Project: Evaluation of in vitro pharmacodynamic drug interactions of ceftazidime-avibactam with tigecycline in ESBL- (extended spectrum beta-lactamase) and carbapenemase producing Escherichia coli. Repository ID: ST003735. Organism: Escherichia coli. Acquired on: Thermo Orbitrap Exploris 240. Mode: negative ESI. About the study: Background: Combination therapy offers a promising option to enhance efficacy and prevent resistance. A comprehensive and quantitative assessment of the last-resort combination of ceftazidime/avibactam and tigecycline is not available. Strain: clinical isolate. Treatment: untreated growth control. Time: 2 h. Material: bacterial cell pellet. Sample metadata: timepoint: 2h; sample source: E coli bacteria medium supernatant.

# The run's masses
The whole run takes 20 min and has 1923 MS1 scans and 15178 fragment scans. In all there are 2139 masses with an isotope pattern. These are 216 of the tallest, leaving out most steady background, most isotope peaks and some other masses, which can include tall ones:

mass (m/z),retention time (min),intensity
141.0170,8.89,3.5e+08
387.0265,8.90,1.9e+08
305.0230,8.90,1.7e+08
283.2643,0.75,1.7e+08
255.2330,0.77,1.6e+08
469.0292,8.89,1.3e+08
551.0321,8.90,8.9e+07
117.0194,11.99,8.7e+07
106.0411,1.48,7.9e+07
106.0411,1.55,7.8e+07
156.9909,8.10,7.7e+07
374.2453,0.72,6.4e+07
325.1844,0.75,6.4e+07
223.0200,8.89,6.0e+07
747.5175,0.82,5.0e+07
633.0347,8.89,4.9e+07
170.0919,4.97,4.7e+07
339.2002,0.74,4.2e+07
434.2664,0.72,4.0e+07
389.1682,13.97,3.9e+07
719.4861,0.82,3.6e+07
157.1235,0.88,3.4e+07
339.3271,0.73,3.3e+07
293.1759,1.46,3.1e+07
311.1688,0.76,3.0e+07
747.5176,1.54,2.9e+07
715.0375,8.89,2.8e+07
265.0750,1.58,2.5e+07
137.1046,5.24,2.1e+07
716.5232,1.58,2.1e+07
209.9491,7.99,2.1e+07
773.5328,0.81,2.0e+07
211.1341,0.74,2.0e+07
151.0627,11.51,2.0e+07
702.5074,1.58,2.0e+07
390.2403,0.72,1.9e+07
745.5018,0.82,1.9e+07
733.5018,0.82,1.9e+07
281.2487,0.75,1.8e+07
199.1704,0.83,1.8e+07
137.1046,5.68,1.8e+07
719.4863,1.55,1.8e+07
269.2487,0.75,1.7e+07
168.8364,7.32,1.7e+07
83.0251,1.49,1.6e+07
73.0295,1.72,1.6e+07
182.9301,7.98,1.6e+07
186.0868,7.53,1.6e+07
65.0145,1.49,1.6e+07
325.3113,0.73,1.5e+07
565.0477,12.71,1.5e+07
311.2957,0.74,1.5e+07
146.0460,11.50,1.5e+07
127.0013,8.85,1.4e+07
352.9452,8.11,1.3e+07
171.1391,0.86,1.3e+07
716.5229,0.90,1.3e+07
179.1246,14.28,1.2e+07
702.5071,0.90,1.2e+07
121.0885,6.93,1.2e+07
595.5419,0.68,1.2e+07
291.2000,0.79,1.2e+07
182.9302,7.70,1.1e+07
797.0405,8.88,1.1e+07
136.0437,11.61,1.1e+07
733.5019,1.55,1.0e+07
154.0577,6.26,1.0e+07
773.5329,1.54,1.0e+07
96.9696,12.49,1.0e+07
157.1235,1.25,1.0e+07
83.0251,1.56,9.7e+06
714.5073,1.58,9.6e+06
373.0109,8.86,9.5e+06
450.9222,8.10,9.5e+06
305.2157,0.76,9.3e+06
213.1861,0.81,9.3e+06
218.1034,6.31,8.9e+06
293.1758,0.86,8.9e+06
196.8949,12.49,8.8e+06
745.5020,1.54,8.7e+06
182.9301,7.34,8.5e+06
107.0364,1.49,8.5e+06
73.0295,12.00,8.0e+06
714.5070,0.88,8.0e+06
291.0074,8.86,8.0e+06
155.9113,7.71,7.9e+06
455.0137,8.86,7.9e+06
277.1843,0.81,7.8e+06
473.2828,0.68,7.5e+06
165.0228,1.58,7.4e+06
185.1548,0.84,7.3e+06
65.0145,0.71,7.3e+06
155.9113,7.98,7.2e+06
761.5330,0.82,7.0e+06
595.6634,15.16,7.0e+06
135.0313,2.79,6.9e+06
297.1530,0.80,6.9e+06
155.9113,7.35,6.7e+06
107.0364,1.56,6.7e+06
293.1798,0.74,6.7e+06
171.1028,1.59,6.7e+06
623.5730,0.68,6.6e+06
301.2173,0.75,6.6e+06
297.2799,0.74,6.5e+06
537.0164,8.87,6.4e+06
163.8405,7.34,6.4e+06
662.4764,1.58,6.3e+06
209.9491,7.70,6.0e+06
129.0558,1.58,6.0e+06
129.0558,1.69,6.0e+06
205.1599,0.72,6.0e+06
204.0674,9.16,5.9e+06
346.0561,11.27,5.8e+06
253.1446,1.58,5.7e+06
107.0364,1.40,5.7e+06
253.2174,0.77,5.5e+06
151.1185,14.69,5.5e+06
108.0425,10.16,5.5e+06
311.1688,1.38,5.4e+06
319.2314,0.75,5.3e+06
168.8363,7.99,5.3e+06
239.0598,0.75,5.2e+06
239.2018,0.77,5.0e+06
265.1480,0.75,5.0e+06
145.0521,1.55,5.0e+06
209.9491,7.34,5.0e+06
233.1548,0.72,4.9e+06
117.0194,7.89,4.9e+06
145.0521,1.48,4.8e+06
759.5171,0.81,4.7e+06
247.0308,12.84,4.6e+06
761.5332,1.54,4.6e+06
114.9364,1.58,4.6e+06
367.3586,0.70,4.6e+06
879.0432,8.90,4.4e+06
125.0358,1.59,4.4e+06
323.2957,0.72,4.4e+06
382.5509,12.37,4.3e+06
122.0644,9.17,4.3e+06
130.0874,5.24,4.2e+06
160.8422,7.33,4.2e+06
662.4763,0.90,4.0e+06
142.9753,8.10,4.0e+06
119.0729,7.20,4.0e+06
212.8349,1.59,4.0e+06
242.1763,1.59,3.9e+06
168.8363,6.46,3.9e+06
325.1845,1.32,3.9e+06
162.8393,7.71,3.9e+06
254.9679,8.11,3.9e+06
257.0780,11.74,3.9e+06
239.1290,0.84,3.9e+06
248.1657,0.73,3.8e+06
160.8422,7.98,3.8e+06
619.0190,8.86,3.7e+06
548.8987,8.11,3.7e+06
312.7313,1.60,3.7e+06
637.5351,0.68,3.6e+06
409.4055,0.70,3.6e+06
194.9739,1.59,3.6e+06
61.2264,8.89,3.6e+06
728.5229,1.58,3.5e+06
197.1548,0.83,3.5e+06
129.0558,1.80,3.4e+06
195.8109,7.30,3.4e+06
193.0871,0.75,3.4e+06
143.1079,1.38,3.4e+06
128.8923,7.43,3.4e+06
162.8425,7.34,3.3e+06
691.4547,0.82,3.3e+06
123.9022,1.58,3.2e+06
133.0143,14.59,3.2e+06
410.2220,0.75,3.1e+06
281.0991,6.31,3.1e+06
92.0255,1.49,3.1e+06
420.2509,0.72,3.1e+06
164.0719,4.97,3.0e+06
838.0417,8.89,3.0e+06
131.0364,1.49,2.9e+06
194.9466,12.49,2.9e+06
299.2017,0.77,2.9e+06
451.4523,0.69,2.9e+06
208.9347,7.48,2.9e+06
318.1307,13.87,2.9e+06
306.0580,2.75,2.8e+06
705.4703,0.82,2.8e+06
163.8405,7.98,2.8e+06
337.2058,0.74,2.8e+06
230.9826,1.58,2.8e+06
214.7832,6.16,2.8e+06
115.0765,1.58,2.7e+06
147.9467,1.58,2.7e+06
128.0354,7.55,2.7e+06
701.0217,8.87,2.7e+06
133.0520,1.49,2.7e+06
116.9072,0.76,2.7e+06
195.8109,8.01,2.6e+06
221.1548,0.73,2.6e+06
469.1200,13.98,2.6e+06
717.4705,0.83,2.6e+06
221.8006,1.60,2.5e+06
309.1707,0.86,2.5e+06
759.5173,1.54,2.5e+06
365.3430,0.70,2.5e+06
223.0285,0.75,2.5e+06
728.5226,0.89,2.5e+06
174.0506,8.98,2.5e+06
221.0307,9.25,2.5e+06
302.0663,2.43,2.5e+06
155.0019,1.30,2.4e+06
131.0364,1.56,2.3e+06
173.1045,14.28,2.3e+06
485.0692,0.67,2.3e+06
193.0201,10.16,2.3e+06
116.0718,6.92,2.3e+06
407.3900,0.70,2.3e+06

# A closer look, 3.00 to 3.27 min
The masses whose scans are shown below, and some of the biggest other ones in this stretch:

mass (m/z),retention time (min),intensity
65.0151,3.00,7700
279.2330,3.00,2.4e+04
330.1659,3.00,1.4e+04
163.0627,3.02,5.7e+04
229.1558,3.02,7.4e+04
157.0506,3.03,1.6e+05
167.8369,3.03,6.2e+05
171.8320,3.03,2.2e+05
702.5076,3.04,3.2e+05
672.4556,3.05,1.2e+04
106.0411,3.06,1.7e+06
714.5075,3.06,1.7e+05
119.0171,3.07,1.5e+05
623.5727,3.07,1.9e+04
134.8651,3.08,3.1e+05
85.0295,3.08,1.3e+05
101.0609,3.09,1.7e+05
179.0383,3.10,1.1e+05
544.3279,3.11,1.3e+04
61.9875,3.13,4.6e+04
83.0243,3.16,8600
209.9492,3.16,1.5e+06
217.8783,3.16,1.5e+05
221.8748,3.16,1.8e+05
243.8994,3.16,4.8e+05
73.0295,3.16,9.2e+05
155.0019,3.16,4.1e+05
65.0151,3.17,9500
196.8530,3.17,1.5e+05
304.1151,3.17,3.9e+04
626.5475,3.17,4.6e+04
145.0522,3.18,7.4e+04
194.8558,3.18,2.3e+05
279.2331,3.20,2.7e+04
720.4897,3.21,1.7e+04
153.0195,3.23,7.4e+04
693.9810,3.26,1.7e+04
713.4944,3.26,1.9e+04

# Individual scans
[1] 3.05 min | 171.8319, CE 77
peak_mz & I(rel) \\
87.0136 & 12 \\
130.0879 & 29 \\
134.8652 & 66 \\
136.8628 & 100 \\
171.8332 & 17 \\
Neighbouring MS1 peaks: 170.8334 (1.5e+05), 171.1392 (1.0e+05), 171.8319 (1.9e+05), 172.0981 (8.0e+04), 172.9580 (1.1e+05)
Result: Reads as inorganic or metal-containing ion. A better scan would help confirm this. (p = 0.78)

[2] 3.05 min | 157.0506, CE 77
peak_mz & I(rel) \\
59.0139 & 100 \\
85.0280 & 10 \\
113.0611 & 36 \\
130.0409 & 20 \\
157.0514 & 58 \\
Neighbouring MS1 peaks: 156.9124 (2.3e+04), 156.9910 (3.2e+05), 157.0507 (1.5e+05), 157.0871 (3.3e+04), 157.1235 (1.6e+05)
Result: C7H9O4-; most likely C7H10O4 as [M-H]-. No structure assigned. (p = 0.91).
Assigned peaks: 157.0514 C7H9O4- (precursor); 113.0611 C6H9O2-; 59.0139 C2H3O2-
Chance of each structure for C7H10O4 [M-H]-: hept-2-enedioic acid, O=C(O)C=CCCCC(=O)O (43%); 4-acetyloxy-2-methylbut-3-enoic acid, CC(=O)OC=CC(C)C(=O)O (6%); not listed (51%)

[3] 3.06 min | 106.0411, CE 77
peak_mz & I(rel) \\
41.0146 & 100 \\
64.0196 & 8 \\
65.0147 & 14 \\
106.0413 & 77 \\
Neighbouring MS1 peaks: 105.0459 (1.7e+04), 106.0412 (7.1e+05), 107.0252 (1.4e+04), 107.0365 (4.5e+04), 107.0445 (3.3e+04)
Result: C5H4N3-; most likely C5H5N3 as [M-H]-. No structure assigned. (p = 0.90).
Assigned peaks: 106.0413 C5H4N3- (precursor); 65.0147 C3HN2-; 64.0196 C4H2N-
Chance of each structure for C5H5N3 [M-H]-: 5-ethynyl-1H-imidazol-2-amine, C#Cc1cnc(N)[nH]1 (11%); CC(CC#N)=NC#N (in silico) (4%); not listed (85%)

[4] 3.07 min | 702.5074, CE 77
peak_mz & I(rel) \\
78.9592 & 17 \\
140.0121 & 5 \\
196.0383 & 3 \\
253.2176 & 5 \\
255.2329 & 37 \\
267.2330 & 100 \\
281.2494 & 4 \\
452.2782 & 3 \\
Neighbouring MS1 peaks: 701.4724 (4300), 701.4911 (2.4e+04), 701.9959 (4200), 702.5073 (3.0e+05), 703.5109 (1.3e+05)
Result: Fragments are those of a phosphatidylethanolamine. Mass fits PE 16:0_17:1, C38H74NO8P, as [M-H]-. Chain lengths come from the fragments; sn-positions and double-bond positions are open.
Assigned peaks: 267.2330 C17H31O2-; 255.2329 C16H31O2-; 253.2176 C16H29O2-; 140.0121 C2H7NO4P-; 78.9592 O3P-

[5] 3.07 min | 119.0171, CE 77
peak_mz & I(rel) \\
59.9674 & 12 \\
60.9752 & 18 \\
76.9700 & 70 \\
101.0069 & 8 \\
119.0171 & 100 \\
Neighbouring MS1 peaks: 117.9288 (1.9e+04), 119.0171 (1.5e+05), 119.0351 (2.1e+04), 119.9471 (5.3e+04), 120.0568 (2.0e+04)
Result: Tentative composition C4H7O2S-. (p = 0.51). Class: Sulfonyls.
Assigned peaks: 119.0171 C4H7O2S- (precursor); 101.0069 C4H5OS-; 76.9700 CHO2S-; 60.9752 CHOS-

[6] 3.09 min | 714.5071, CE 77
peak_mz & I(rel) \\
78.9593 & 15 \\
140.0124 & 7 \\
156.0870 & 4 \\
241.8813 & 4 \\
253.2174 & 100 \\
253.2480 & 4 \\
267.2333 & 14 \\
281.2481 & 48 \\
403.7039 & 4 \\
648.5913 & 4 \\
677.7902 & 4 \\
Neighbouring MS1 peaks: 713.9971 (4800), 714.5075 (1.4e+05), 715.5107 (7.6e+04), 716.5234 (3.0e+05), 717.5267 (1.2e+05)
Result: phosphatidylethanolamine; PE 16:1_18:1; C39H74NO8P; [M-H]-.
Assigned peaks: 281.2481 C18H33O2-; 267.2333 C17H31O2-; 253.2174 C16H29O2-; 140.0124 C2H7NO4P-; 78.9593 O3P-

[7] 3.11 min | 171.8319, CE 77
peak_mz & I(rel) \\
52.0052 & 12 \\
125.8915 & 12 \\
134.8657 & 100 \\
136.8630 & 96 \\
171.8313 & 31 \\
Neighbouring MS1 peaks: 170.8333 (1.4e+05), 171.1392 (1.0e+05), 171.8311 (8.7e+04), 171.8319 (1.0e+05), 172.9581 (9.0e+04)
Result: Reads as inorganic or metal-containing ion. A better scan would help confirm this. (p = 0.78) The spectrum may be mixed.

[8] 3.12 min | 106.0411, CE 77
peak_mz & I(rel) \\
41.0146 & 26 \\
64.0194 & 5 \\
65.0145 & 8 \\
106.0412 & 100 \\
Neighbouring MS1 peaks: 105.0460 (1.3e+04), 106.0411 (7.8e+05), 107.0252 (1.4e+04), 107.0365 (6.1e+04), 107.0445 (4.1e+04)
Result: Ion formula C5H4N3-; adduct and structure open. (p = 1.00).
Assigned peaks: 106.0412 C5H4N3- (precursor); 65.0145 C3HN2-; 64.0194 C4H2N-

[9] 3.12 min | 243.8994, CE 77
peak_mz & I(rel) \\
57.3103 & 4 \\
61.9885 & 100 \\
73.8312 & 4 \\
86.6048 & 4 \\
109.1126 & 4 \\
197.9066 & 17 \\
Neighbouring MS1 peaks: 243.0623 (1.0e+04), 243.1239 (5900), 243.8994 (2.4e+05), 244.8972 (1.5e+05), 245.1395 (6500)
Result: Reads as inorganic or metal-containing ion. A better scan would help confirm this. (p = 0.78)

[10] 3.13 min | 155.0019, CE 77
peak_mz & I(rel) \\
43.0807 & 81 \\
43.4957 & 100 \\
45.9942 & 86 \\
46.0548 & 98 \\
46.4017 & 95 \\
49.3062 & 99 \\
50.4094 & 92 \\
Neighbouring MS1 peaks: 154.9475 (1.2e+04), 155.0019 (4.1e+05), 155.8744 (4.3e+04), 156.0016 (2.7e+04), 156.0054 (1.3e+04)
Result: Tentative composition C3H7O5S-. A better scan would help confirm this. Some main peaks are unassigned, so the spectrum may be mixed.

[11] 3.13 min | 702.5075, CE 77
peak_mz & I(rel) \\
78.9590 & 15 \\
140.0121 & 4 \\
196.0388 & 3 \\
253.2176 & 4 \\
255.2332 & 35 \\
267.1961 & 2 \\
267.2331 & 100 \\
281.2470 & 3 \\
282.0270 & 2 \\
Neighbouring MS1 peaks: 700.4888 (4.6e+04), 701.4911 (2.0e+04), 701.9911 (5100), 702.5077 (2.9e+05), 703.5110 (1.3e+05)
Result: phosphatidylethanolamine; PE 16:0_17:1; C38H74NO8P; [M-H]-.
Assigned peaks: 267.2331 C17H31O2-; 255.2332 C16H31O2-; 253.2176 C16H29O2-; 78.9590 O3P-

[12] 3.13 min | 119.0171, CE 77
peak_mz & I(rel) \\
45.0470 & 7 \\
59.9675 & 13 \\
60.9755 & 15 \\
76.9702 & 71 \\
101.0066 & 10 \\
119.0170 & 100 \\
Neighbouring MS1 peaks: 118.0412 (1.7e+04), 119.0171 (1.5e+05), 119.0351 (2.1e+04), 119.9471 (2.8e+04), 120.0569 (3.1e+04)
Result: Tentative composition C4H7O2S-. (p = 0.51). Class: Sulfonyls.
Assigned peaks: 119.0170 C4H7O2S- (precursor); 101.0066 C4H5OS-; 76.9702 CHO2S-; 60.9755 CHOS-

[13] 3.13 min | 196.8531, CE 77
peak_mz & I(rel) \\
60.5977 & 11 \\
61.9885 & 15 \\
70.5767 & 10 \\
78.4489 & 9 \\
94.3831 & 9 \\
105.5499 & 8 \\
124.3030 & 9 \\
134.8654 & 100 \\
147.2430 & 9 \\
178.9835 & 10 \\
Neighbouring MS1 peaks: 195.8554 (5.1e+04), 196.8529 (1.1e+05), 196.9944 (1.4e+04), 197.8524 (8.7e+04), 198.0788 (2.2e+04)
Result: Reads as inorganic or metal-containing ion. (p = 0.80)

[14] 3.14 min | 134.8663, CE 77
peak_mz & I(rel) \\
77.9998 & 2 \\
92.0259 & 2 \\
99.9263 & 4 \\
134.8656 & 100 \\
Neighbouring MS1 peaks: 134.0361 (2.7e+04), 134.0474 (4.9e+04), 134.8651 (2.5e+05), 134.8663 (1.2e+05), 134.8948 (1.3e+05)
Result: Reads as inorganic or metal-containing ion. A better scan would help confirm this. (p = 0.78) The spectrum may be mixed.

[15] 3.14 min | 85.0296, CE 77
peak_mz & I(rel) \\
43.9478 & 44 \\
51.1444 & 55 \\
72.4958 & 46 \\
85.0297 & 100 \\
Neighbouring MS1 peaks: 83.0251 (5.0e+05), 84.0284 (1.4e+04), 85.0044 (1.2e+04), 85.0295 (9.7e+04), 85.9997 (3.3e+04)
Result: Ion formula C4H5O2-; adduct and structure open. A better scan would help confirm this. Some main peaks are unassigned, so the spectrum may be mixed.

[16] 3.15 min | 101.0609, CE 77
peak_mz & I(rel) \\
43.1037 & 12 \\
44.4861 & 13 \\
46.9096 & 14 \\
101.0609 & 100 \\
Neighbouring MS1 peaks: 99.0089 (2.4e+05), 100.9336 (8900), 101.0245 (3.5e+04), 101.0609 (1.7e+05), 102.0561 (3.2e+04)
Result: Tentative composition C5H9O2-. A better scan would help confirm this.

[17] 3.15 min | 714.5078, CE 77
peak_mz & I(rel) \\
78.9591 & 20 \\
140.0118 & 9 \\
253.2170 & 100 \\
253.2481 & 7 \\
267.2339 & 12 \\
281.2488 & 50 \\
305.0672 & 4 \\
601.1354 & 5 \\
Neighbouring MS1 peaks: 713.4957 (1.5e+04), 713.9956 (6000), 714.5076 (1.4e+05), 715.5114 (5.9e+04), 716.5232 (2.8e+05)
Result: PE 16:1_18:1, C39H74NO8P, [M-H]-; phosphatidylethanolamine by its class-specific fragments. Double-bond positions are not determined.
Assigned peaks: 281.2488 C18H33O2-; 267.2339 C17H31O2-; 253.2170 C16H29O2-; 140.0118 C2H7NO4P-; 78.9591 O3P-

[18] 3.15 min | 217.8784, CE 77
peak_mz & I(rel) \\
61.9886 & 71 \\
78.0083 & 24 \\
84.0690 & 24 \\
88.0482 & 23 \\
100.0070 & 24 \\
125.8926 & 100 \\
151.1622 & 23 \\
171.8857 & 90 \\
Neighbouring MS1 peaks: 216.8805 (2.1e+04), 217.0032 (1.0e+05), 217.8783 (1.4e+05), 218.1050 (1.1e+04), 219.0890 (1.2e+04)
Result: Reads as inorganic or metal-containing ion. (p = 0.80)

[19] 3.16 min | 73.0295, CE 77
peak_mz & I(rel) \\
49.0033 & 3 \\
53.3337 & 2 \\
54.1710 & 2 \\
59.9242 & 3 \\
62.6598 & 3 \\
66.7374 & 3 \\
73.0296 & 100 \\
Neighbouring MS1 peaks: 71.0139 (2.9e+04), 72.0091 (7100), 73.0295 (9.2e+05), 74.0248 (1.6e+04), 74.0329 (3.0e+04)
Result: Ion formula C3H5O2-; adduct and structure open. A better scan would help confirm this.

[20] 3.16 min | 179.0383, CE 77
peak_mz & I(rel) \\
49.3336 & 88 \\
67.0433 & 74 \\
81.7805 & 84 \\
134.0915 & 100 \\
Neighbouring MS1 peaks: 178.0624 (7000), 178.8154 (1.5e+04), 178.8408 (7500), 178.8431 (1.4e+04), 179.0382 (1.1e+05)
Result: Tentative composition C6H11O4S-. Another ion of the same compound would help confirm this. Some main peaks are unassigned, so the spectrum may be mixed.

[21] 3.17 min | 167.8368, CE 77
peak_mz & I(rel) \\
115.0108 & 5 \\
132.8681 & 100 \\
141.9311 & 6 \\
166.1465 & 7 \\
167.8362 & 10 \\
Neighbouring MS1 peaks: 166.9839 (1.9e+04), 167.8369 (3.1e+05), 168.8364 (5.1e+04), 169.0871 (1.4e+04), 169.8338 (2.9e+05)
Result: Reads as inorganic or metal-containing ion. (p = 0.65)

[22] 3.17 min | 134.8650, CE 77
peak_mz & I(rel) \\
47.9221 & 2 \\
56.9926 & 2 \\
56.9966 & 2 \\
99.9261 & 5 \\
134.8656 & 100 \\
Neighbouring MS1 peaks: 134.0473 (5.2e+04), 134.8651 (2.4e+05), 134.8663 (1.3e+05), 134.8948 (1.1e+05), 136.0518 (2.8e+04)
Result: Reads as inorganic or metal-containing ion. A better scan would help confirm this. (p = 0.78) The spectrum may be mixed.

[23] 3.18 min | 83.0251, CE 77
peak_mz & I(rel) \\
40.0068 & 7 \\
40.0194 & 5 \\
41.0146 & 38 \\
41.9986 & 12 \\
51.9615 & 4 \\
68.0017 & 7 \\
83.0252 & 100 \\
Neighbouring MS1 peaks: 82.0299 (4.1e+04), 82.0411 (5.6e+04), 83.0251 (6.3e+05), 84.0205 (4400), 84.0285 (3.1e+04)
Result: Ion formula C3H3N2O-; adduct and structure open. (p = 1.00).
Assigned peaks: 83.0252 C3H3N2O- (precursor); 68.0017 C2N2O-•; 41.9986 CNO-; 40.0194 C2H2N-

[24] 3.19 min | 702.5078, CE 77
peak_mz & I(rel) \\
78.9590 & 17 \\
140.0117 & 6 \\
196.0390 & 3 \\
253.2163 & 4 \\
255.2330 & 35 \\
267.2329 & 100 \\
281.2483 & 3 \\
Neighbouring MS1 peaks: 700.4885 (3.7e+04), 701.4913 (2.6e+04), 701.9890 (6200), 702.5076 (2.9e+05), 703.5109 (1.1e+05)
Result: PE 16:0_17:1, C38H74NO8P, [M-H]-; phosphatidylethanolamine by its class-specific fragments.
Assigned peaks: 267.2329 C17H31O2-; 255.2330 C16H31O2-; 140.0117 C2H7NO4P-; 78.9590 O3P-

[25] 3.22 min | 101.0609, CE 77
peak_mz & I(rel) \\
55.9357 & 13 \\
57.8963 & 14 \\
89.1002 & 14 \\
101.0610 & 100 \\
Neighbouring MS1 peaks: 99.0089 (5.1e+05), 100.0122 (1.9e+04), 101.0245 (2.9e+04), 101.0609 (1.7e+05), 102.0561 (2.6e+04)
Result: Tentative composition C5H9O2-.

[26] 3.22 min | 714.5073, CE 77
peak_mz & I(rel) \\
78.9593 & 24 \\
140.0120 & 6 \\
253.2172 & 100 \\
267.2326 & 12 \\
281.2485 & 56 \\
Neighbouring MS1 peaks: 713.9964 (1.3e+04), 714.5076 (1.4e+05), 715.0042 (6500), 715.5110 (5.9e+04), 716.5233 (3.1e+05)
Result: phosphatidylethanolamine; PE 16:1_18:1; C39H74NO8P; [M-H]-.
Assigned peaks: 281.2485 C18H33O2-; 267.2326 C17H31O2-; 253.2172 C16H29O2-; 140.0120 C2H7NO4P-; 78.9593 O3P-

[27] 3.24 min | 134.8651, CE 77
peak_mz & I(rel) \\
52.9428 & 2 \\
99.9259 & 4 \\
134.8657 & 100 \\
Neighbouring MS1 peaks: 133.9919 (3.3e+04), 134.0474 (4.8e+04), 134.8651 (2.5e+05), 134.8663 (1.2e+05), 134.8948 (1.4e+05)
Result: Reads as inorganic or metal-containing ion. A better scan would help confirm this. (p = 0.78) The spectrum may be mixed.

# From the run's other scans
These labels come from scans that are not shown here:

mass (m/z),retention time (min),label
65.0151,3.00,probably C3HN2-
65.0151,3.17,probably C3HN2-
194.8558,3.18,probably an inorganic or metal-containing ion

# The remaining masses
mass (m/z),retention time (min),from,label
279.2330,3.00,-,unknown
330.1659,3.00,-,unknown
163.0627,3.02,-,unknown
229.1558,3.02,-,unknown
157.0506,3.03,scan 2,probably C7H10O4 [M-H]-
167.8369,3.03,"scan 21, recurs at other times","probably an inorganic or metal-containing ion (perhaps background, or a peak's tail)"
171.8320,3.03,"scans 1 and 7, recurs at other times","probably an inorganic or metal-containing ion (perhaps background, or a peak's tail)"
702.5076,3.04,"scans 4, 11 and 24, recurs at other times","PE 16:0_17:1, C38H74NO8P [M-H]- (perhaps background, or a peak's tail)"
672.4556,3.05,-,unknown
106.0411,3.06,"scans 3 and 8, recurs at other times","probably C5H5N3 [M-H]- (perhaps background, or a peak's tail)"
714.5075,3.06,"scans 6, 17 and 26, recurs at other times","PE 16:1_18:1, C39H74NO8P [M-H]- (perhaps background, or a peak's tail)"
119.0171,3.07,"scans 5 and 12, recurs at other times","tentatively C4H7O2S- (perhaps background, or a peak's tail)"
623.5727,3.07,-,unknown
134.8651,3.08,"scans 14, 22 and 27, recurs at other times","probably an inorganic or metal-containing ion (perhaps background, or a peak's tail)"
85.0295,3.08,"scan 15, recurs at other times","probably C4H5O2- (the spectrum may be mixed) (perhaps background, or a peak's tail)"
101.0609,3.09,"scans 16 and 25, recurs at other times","tentatively C5H9O2- (perhaps background, or a peak's tail)"
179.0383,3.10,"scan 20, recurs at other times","tentatively C6H11O4S- (the spectrum may be mixed) (perhaps background, or a peak's tail)"
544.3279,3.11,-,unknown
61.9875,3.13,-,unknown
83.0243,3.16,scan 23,C3H3N2O-
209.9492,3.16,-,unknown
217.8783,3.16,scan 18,probably an inorganic or metal-containing ion
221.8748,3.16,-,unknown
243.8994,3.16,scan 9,probably an inorganic or metal-containing ion
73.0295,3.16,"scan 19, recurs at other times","probably C3H5O2- (perhaps background, or a peak's tail)"
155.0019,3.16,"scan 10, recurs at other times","tentatively C3H7O5S- (the spectrum may be mixed) (perhaps background, or a peak's tail)"
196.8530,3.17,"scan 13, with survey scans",probably an isotope peak of 194.8558
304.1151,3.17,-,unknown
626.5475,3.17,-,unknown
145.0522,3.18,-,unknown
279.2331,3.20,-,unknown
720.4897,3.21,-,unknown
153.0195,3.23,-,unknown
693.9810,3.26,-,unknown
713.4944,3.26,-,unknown